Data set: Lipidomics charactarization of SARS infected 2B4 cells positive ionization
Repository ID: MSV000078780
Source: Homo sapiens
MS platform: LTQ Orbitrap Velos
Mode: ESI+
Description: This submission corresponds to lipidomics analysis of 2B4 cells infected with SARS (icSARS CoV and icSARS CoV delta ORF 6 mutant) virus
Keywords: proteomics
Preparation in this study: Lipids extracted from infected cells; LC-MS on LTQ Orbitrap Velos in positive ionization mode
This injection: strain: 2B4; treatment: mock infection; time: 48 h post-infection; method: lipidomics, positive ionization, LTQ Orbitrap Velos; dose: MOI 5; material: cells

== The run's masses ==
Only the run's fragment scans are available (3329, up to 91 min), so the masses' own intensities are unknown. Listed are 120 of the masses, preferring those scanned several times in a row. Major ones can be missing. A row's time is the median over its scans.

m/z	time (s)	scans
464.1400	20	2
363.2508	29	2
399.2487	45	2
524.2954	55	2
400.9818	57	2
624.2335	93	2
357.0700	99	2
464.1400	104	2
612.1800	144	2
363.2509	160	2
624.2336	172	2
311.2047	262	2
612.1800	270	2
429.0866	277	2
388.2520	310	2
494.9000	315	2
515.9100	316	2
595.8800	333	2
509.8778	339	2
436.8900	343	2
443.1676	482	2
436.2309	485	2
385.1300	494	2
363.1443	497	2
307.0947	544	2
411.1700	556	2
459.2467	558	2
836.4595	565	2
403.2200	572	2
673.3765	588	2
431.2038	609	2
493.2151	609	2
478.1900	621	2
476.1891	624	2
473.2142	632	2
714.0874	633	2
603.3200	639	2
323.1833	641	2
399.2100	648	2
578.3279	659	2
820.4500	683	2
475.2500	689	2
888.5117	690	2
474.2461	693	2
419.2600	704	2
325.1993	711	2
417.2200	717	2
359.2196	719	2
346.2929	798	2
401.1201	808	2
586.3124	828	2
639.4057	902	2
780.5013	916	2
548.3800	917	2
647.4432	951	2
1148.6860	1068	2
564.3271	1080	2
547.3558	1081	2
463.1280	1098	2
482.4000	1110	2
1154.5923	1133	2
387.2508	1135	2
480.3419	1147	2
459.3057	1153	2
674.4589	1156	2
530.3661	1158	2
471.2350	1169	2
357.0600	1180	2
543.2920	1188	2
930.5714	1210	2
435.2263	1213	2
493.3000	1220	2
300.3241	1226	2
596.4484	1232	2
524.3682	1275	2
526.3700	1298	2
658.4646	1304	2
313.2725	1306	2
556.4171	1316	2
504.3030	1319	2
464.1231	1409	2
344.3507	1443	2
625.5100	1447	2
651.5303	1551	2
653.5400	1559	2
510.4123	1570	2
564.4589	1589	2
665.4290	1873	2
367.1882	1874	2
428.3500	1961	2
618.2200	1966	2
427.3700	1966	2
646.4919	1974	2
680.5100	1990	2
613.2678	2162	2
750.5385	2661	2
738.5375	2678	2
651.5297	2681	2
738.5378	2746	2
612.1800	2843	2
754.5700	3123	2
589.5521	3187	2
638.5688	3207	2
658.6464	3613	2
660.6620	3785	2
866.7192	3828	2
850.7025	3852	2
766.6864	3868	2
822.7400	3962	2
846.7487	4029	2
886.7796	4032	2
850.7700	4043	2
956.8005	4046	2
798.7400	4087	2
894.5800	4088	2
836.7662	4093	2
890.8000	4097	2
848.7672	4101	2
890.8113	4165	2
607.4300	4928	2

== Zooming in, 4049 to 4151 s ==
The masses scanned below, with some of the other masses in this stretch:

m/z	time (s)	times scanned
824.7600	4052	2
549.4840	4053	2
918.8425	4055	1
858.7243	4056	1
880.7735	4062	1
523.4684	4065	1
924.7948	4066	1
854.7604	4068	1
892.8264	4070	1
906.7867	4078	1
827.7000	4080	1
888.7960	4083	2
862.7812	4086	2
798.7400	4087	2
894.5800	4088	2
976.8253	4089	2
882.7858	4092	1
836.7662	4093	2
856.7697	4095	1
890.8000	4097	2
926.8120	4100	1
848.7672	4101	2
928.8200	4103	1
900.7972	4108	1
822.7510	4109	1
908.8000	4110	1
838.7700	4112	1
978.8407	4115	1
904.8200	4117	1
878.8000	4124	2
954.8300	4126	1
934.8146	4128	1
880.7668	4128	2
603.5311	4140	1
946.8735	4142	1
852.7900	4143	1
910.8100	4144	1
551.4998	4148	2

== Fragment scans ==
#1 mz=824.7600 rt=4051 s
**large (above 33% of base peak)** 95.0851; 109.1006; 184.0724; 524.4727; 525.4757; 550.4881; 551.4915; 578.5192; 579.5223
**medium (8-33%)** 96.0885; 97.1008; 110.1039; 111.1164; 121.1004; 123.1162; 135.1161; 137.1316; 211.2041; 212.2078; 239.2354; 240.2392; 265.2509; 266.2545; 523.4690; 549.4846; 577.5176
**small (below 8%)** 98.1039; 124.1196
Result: Fragments with one fitting formula: 137.1316 C10H17+, 135.1161 C10H15+, 123.1162 C9H15+, 121.1004 C9H13+, 111.1164 C8H15+, 109.1006 C8H13+, 97.1008 C7H13+, 95.0851 C7H11+.

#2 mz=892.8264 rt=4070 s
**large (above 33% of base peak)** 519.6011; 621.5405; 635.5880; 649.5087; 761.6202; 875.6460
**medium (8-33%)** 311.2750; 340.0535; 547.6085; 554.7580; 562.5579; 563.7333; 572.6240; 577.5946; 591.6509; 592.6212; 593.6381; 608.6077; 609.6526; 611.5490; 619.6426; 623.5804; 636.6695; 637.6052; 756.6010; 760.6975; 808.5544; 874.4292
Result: Tentative composition C56H110NO6+.

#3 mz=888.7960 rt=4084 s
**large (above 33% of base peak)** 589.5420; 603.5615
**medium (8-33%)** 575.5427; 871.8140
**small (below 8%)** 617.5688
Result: Tentative composition C56H106NO6+. (p = 0.73).
Assigned peaks: m/z 589.5420 C38H71NO3+• | m/z 617.5688 C37H77O6+

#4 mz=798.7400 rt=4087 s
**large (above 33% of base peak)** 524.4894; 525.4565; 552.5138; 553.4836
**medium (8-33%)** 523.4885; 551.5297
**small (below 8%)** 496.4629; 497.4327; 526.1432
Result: Tentative composition C49H98NO6+. What was isolated is the M+2 isotope of that ion.

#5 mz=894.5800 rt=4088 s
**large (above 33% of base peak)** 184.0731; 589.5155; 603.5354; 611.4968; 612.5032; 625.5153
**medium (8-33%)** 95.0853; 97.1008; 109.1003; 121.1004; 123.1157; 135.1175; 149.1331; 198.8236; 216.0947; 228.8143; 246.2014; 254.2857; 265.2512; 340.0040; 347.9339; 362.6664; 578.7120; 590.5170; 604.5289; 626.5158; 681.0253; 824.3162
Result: Fragments with one fitting formula: 123.1157 C9H15+, 121.1004 C9H13+, 109.1003 C8H13+, 97.1008 C7H13+, 95.0853 C7H11+.

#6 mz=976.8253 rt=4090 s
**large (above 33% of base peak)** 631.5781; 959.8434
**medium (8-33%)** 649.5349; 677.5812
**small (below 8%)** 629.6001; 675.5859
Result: Tentative composition C63H110NO6+.
Assigned peaks: m/z 629.6001 C46H77+ | m/z 631.5781 C45H75O+ | m/z 649.5349 C40H73O6+ | m/z 675.5859 C43H79O5+ | m/z 677.5812 C46H77O3+

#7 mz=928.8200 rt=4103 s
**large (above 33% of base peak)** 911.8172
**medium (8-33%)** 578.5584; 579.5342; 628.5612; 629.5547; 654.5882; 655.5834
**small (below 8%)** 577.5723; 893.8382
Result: Tentative composition C59H108NO6+. What was isolated is the M+2 isotope of that ion.

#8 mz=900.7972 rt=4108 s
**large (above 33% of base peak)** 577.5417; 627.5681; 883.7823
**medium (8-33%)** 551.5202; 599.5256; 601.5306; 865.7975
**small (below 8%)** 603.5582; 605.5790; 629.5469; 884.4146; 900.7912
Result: Tentative composition C57H106NO6+.

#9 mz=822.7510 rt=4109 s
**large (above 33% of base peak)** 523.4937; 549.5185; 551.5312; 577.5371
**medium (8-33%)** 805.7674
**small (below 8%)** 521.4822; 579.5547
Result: Ion formula C51H100NO6+; adduct and structure open. This scan alone may not settle the call.

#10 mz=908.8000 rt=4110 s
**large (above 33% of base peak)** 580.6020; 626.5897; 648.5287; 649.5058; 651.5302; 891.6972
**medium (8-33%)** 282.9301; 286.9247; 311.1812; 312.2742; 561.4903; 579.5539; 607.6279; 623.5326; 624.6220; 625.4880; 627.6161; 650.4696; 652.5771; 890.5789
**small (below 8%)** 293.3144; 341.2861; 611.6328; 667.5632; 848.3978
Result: Tentative composition C59H106NO5+. This scan alone may not settle the call.

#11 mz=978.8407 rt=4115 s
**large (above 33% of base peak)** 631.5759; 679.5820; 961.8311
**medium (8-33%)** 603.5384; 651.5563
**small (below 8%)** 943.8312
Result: Tentative composition C63H112NO6+. This scan alone may not settle the call.

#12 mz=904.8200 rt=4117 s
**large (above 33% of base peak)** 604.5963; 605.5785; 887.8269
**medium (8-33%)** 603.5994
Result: Ion formula C57H108NO6+; adduct and structure open. What was isolated is the M+2 isotope of that ion.

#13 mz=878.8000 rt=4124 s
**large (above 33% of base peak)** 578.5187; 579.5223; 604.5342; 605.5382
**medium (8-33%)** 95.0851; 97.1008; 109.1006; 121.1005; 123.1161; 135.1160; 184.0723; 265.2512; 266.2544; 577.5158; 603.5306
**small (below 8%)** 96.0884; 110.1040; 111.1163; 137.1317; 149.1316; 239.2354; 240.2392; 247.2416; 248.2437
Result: Tentative composition C55H106NO6+. What was isolated is the M+2 isotope of that ion.

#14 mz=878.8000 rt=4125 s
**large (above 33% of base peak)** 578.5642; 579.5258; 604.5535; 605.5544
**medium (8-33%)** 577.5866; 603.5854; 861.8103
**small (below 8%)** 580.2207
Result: Tentative composition C55H106NO6+. What was isolated is the M+2 isotope of that ion.

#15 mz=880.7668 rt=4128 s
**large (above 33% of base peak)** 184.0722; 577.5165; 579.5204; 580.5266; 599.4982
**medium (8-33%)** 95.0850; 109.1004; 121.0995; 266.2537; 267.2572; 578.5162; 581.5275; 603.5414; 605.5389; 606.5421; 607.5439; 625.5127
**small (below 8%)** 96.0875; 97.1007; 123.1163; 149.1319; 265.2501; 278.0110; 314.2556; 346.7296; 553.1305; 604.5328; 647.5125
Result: Fragments with one fitting formula: 149.1319 C11H17+, 123.1163 C9H15+, 109.1004 C8H13+, 97.1007 C7H13+, 95.0850 C7H11+.

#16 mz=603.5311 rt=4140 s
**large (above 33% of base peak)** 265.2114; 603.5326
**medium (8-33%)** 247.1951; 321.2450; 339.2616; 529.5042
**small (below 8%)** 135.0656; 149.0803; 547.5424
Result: Ion formula C39H71O4+; adduct and structure open. This scan alone may not settle the call. Some main peaks are unassigned, so the spectrum may be mixed.

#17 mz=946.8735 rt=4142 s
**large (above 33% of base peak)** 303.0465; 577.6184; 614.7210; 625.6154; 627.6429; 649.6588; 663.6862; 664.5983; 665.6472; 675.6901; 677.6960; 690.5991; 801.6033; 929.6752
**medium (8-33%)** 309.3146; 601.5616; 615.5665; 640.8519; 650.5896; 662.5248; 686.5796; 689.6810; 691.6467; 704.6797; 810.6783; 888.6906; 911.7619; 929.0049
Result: Tentative composition C60H116NO6+.

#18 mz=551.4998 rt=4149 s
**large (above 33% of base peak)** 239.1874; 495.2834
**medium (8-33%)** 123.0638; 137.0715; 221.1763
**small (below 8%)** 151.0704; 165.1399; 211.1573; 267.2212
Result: Ion formula C35H67O4+; adduct and structure open. This scan alone may not settle the call.

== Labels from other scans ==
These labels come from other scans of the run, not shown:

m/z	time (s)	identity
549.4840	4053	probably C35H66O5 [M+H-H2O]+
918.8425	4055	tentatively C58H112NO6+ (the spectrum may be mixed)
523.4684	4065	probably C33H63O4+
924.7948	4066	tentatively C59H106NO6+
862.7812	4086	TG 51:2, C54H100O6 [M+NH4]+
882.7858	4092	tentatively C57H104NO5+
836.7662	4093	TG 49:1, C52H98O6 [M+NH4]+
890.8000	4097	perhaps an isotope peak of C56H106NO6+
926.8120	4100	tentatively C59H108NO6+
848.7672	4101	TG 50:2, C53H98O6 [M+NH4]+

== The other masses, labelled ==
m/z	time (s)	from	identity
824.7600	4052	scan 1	unassigned
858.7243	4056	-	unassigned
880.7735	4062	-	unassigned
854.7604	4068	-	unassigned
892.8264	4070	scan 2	tentatively C56H110NO6+
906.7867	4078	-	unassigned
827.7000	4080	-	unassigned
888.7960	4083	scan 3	tentatively C56H106NO6+
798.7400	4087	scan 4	perhaps an isotope peak of C49H98NO6+
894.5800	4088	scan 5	unassigned
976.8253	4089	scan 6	tentatively C63H110NO6+
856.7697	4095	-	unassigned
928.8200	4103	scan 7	perhaps an isotope peak of C59H108NO6+
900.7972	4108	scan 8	tentatively C57H106NO6+
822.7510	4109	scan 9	probably C51H100NO6+
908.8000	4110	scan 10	tentatively C59H106NO5+
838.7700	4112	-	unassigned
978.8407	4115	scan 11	tentatively C63H112NO6+
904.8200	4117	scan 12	perhaps an isotope peak of C57H108NO6+
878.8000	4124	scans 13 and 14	perhaps an isotope peak of C55H106NO6+
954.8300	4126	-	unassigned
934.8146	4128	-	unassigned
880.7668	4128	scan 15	unassigned
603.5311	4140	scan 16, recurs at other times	probably C39H71O4+ (the spectrum may be mixed) (perhaps background, or a peak's tail)
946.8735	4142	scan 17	tentatively C60H116NO6+
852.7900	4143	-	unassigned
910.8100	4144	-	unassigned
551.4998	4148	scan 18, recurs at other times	probably C35H67O4+ (perhaps background, or a peak's tail)